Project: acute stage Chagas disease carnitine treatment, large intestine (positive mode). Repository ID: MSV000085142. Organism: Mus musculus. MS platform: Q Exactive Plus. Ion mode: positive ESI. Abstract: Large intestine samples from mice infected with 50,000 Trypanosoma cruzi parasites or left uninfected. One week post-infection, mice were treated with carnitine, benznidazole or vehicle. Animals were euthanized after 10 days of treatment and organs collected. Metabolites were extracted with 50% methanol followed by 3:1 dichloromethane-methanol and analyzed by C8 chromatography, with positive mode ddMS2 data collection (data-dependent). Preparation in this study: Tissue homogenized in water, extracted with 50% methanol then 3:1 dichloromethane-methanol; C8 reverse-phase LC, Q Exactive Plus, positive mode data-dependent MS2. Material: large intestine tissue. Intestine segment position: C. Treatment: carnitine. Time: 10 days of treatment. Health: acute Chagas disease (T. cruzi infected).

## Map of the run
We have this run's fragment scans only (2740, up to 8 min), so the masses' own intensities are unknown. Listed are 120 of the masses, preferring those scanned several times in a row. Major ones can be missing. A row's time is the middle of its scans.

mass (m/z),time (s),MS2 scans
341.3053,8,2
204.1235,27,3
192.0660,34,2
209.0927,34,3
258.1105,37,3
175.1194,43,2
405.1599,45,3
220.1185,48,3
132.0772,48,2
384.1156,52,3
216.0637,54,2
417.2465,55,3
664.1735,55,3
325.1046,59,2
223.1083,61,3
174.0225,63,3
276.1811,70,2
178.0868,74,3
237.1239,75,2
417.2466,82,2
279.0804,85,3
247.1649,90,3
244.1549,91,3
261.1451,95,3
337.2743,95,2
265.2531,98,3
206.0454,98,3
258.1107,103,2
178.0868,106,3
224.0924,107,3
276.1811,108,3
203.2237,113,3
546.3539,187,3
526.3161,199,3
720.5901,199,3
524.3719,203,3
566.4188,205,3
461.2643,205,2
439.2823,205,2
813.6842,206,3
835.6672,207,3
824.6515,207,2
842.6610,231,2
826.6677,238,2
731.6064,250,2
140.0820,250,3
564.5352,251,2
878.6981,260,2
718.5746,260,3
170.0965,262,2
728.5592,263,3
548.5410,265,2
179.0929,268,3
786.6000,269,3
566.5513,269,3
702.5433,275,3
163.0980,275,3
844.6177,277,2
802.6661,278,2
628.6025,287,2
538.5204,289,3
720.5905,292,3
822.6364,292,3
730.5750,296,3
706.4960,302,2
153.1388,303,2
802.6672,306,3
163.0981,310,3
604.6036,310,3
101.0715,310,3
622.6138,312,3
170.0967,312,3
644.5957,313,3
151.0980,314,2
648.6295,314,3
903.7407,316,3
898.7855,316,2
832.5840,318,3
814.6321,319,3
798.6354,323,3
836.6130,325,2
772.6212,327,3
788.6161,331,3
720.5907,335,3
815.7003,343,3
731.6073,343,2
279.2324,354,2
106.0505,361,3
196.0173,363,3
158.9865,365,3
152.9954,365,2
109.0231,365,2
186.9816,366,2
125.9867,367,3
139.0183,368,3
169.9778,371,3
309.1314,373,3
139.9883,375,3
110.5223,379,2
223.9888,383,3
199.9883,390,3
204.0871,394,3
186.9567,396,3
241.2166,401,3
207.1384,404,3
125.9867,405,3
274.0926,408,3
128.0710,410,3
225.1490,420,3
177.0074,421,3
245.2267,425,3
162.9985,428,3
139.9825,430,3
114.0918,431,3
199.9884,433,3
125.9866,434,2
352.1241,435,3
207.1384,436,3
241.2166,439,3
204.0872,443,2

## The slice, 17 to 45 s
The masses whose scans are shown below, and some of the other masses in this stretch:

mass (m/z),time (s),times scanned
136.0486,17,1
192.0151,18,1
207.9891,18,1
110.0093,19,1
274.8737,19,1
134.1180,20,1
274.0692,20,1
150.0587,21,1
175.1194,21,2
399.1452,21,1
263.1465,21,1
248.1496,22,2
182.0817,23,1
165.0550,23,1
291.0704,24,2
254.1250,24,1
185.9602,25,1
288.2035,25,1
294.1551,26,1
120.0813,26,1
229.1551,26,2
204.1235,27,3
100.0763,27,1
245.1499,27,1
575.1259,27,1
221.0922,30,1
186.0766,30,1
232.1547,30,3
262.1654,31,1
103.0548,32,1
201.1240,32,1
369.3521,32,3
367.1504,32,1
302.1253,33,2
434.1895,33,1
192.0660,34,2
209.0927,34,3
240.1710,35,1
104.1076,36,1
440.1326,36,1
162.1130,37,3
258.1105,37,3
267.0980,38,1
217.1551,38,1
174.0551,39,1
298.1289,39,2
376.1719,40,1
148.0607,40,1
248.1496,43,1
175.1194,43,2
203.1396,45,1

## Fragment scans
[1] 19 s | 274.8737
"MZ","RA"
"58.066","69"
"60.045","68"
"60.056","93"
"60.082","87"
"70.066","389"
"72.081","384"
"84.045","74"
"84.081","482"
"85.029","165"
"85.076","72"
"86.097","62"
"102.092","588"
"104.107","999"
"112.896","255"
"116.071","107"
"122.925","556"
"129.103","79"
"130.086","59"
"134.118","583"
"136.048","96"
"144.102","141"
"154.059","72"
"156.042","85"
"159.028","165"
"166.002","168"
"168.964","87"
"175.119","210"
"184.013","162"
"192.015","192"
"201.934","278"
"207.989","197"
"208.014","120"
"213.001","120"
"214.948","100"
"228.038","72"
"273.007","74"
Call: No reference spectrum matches. Formula: undetermined. Fragments with one fitting formula: 72.081 C4H10N+, 70.066 C4H8N+, 60.082 C3H10N+, 60.045 C2H6NO+, 58.066 C3H8N+. Often a marker: 70.066 (proline immonium); isomers are possible.

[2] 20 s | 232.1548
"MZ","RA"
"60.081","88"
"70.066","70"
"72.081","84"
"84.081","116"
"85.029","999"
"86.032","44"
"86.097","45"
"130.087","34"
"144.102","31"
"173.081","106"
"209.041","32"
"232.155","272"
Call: Fragment formulas: 85.029 C4H5O2+, 84.081 C5H10N+. Lipid: CAR 4:0 (C11H21NO4, [M+H]+).

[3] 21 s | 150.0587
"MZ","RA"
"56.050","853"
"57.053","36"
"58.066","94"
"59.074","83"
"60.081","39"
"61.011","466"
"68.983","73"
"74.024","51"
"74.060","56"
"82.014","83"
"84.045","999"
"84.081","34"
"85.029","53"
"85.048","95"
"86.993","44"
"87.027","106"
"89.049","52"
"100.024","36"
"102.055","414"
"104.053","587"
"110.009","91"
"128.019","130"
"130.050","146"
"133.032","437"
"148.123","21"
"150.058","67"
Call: Fragments: 84.045 C4H6NO+, 56.050 C3H6N+. [M+H]+ of C5H11NO2S. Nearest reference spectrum Methionine, CSCCC(N)C(=O)O; the fit is partial, so an isomer is as likely. (Carboxylic acids and derivatives)

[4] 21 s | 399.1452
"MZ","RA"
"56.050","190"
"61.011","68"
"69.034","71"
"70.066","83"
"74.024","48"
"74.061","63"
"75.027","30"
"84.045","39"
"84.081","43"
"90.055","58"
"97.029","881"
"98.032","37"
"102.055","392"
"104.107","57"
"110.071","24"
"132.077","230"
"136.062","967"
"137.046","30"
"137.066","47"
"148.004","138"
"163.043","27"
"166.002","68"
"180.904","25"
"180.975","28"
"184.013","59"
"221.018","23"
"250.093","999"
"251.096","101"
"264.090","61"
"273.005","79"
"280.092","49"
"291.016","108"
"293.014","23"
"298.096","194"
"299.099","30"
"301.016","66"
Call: Peaks explained: 250.093 C10H12N5O3+, 136.062 C5H6N5+, 97.029 C5H5O2+. [M]+ of C15H23N6O5S. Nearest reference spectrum S-adenosyl-L-methionine, C1(O)C(O)C(C[S+](C)CCC(N)C(=O)O)OC1n1cnc2c(N)ncnc21; the fit is partial, so an isomer is as likely. Compound class: Nucleosides, nucleotides, and analogues / 5-deoxyribonucleosides.

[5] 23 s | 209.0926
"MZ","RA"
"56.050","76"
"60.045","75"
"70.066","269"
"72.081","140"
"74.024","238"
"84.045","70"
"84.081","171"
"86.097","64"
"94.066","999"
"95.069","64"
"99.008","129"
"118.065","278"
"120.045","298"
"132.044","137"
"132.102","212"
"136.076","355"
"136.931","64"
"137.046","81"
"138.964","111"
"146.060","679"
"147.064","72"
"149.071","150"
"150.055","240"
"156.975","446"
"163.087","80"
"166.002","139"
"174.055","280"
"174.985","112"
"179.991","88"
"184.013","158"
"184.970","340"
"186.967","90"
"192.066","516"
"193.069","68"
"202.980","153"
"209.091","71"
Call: Peaks explained: 192.066 C10H10NO3+, 174.055 C10H8NO2+, 146.060 C9H8NO+, 136.076 C8H10NO+, 120.045 C7H6NO+, 94.066 C6H8N+. Level 3: C10H12N2O3 | [M+H]+ | Kynurenine or isomer | Nc1ccccc1C(=O)CC(N)C(=O)O. Belongs to Organooxygen compounds.

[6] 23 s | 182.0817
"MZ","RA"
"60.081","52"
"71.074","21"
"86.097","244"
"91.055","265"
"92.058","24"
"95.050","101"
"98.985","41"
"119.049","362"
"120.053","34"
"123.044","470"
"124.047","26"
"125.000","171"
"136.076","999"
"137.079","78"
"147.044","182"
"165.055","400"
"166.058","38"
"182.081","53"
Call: Fragment formulas: 165.055 C9H9O3+, 136.076 C8H10NO+, 123.044 C7H7O2+, 119.049 C8H7O+. Composition C9H12NO3+; not identified further. Class: Carboxylic acids and derivatives.

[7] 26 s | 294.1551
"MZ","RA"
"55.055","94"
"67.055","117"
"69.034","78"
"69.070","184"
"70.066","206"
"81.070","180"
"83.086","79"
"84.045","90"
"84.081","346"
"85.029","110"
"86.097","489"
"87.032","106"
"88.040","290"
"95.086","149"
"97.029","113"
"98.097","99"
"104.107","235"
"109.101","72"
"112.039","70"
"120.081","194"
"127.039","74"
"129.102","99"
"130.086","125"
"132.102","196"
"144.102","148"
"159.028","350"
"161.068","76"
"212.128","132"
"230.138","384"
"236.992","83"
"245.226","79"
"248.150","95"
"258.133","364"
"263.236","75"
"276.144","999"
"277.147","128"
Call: Peaks explained: 276.144 C12H22NO6+, 258.133 C12H20NO5+, 230.138 C11H20NO4+, 88.040 C3H6NO2+, 86.097 C5H12N+, 84.081 C5H10N+. C12H24NO7+; most likely C12H23NO7 as [M+H]+. No structure assigned.
Possible structures for C12H23NO7 [M+H]+ (probability): CC(C)CC(NC(C=O)C(O)C(O)C(O)CO)C(=O)O (0.06); CC(C)(C)C(N)C(=O)OCC(=O)C(O)C(O)C(O)CO (0.04); none of these (0.90)

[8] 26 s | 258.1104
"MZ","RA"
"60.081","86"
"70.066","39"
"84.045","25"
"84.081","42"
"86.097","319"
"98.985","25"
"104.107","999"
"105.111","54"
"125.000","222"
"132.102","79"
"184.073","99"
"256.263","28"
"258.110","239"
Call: Peaks explained: 125.000 C2H6O4P+, 104.107 C5H14NO+, 86.097 C5H12N+. C8H20NO6P, seen as [M+H]+. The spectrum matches Glycero-3-phosphocholine, C[N+](C)(C)CCOP(=O)([O-])OCC(O)CO (MSI level 2). Belongs to Lipids and lipid-like molecules / Glycerophospholipids.

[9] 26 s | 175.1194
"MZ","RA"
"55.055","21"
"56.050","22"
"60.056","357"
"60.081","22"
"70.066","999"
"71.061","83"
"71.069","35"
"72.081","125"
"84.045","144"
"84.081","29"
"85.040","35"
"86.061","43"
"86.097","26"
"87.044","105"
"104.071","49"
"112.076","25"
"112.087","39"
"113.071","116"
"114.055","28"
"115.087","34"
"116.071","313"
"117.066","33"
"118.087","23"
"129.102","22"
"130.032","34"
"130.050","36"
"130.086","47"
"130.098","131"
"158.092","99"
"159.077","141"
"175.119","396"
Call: Peaks explained: 158.092 C6H12N3O2+, 130.098 C5H12N3O+, 116.071 C5H10NO2+, 112.087 C5H10N3+, 72.081 C4H10N+, 70.066 C4H8N+. Level 3: C6H14N4O2 | [M+H]+ | Arginine or isomer | N=C(N)NCCCC(N)C(=O)O. (Organic acids and derivatives > Carboxylic acids and derivatives)

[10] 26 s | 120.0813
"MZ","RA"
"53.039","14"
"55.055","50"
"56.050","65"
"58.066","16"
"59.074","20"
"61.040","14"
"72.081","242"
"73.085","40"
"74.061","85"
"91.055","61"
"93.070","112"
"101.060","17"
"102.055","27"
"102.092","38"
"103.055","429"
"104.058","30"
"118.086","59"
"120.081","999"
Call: Peaks explained: 103.055 C8H7+, 93.070 C7H9+, 56.050 C3H6N+. Composition C8H10N+; not identified further.

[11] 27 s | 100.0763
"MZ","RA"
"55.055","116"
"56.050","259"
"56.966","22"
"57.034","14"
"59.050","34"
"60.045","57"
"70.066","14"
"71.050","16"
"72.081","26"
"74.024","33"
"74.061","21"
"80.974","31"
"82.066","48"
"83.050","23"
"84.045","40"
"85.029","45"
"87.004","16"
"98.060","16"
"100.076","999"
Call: Peaks explained: 82.066 C5H8N+, 60.045 C2H6NO+, 56.050 C3H6N+, 55.055 C4H7+. Composition C5H10NO+; not identified further.
Possible structures for C5H11NO2 [M+H-H2O]+ (probability): 5-aminopentanoate, NCCCCC(=O)O (0.11); none of these (0.89)

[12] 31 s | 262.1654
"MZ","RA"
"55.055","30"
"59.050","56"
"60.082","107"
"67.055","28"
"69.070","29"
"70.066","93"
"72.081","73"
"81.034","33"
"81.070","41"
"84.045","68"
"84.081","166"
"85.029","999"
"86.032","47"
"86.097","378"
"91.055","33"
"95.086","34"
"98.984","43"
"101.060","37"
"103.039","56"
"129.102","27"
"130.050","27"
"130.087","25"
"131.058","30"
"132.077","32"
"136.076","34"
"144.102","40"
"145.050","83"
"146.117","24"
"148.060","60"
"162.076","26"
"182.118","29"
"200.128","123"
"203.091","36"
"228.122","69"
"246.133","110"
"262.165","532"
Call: [M+H]+ of CAR 5:0;O, C12H23NO5 (rule-based lipid annotation).

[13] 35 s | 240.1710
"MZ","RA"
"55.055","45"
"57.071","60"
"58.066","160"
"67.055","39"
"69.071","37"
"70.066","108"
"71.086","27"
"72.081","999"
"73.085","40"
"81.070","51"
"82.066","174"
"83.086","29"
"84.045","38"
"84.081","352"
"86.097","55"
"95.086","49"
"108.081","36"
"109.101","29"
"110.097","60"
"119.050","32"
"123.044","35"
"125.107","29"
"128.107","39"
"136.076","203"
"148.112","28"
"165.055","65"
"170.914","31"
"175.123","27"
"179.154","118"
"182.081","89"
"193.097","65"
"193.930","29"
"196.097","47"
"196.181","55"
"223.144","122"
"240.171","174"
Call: Assigned product ions: 84.081 C5H10N+, 72.081 C4H10N+. Composition C12H22N3O2+; not identified further.

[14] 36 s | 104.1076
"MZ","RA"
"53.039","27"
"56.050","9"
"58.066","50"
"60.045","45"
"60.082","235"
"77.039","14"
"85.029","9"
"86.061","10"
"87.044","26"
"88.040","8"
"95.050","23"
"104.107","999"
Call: Peaks explained: 60.082 C3H10N+, 60.045 C2H6NO+, 58.066 C3H8N+, 53.039 C4H5+. Composition C5H14NO+; not identified further. Class: Organonitrogen compounds. Possibly formed in the source.

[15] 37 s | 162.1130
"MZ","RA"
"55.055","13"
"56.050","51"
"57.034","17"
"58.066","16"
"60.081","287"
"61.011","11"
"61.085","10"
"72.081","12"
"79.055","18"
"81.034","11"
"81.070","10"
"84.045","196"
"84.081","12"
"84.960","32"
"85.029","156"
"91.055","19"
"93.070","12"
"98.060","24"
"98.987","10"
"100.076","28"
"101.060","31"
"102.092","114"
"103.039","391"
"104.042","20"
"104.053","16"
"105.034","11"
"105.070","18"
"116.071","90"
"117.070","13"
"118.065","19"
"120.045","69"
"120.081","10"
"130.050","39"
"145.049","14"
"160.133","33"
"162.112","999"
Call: Assigned product ions: 103.039 C4H7O3+, 85.029 C4H5O2+, 84.045 C4H6NO+, 60.081 C3H10N+. Composition C7H16NO3+; not identified further. Class: Organonitrogen compounds.

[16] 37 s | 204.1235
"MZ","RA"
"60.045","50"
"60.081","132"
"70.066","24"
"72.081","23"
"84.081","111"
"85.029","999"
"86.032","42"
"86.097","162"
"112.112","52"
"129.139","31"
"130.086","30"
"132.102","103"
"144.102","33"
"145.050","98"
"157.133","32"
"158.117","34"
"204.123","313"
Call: Fragment formulas: 145.050 C6H9O4+, 85.029 C4H5O2+, 84.081 C5H10N+, 60.081 C3H10N+. Tentative: Acetylcarnitine (C9H17NO4, [M+H]+), CC(=O)OC(CC(=O)[O-])C[N+](C)(C)C, or a close isomer. Lipid shorthand: CAR 2:0. Compound class: Lipids and lipid-like molecules > Fatty Acyls.

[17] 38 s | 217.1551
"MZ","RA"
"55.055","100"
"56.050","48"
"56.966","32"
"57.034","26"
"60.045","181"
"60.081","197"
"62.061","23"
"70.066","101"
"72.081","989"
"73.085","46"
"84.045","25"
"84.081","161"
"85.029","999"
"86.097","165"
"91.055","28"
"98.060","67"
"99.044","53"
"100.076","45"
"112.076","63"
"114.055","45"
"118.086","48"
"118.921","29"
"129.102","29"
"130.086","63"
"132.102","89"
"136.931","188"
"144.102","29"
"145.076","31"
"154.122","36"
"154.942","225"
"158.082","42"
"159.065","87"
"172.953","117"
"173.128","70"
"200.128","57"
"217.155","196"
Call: Assigned product ions: 85.029 C4H5O2+, 72.081 C4H10N+, 60.081 C3H10N+, 60.045 C2H6NO+. Ion formula probably C10H21N2O3+.

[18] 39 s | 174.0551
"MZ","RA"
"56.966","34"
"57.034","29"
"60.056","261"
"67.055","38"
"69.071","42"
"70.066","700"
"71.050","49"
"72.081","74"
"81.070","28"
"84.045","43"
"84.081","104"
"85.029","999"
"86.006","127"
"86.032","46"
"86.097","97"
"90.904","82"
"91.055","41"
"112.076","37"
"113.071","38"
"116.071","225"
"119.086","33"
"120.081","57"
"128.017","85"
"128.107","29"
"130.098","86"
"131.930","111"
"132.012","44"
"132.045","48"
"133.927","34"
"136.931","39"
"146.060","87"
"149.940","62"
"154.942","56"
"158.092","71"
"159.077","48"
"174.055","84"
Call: Ion formula probably C10H8NO2+.

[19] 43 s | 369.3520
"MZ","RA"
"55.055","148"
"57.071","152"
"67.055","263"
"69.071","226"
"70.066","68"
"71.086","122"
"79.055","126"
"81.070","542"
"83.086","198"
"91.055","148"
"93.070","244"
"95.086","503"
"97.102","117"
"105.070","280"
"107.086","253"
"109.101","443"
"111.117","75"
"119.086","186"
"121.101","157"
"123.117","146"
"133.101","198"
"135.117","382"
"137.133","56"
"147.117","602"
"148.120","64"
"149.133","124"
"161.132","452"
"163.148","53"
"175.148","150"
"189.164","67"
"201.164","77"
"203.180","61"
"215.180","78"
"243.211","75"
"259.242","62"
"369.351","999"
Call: The ion is best explained as C27H45+.

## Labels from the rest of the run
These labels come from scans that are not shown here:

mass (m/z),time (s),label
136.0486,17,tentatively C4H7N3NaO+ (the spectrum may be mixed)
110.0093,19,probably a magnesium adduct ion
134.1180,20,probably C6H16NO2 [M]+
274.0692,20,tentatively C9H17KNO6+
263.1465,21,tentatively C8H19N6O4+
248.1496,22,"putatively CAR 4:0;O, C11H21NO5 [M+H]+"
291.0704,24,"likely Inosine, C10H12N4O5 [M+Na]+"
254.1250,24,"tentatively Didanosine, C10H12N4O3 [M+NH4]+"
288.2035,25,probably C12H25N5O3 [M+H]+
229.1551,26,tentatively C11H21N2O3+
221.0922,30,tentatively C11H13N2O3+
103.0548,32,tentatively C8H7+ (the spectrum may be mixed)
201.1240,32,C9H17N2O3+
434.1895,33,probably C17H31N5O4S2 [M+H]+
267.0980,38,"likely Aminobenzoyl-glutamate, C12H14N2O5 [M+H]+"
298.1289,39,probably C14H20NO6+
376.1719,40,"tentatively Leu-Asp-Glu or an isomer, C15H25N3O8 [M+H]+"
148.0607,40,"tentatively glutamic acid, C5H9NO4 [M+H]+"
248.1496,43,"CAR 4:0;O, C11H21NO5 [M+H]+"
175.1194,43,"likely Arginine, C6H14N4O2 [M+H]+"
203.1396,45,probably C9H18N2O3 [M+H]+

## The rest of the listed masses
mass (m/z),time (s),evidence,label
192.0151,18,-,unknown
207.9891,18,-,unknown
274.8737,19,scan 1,unknown
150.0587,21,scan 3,"tentatively Methionine or an isomer, C5H11NO2S [M+H]+"
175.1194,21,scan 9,"tentatively Arginine or an isomer, C6H14N4O2 [M+H]+"
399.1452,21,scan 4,"tentatively S-adenosyl-L-methionine or an isomer, C15H23N6O5S [M]+"
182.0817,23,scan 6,C9H12NO3+
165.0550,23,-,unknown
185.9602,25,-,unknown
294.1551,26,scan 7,probably C12H23NO7 [M+H]+
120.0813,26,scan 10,C8H10N+
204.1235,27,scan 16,"tentatively Acetylcarnitine or an isomer, C9H17NO4 [M+H]+"
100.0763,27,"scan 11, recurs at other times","C5H10NO+ (perhaps background, or a peak's tail)"
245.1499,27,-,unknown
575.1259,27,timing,probably [2M+K]+ of the molecule that gives 291.0704 (likely Inosine)
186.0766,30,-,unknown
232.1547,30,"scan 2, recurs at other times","CAR 4:0, C11H21NO4 [M+H]+ (perhaps background, or a peak's tail)"
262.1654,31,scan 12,"CAR 5:0;O, C12H23NO5 [M+H]+"
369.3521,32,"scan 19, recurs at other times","C27H45+ (perhaps background, or a peak's tail)"
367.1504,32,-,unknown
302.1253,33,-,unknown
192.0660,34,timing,probably [M+H-NH3]+ of the molecule that gives 209.0927 (tentatively Kynurenine or an isomer)
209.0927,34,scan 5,"tentatively Kynurenine or an isomer, C10H12N2O3 [M+H]+"
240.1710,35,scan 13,C12H22N3O2+
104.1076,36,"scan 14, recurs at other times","C5H14NO+ (perhaps background, or a peak's tail)"
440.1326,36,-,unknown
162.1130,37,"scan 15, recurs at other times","C7H16NO3+ (perhaps background, or a peak's tail)"
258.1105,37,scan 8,"putatively Glycero-3-phosphocholine, C8H20NO6P [M+H]+"
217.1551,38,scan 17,tentatively C10H21N2O3+
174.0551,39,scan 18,tentatively C10H8NO2+

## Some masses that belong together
- At 24 s, 2 masses probably come from one molecule, likely Inosine (C10H12N4O5): 291.0704 [M+Na]+ and 575.1259 [2M+K]+.
- At 34 s, 2 masses probably come from one molecule, tentatively Kynurenine or an isomer (C10H12N2O3): 209.0927 [M+H]+ and 192.0660 [M+H-NH3]+.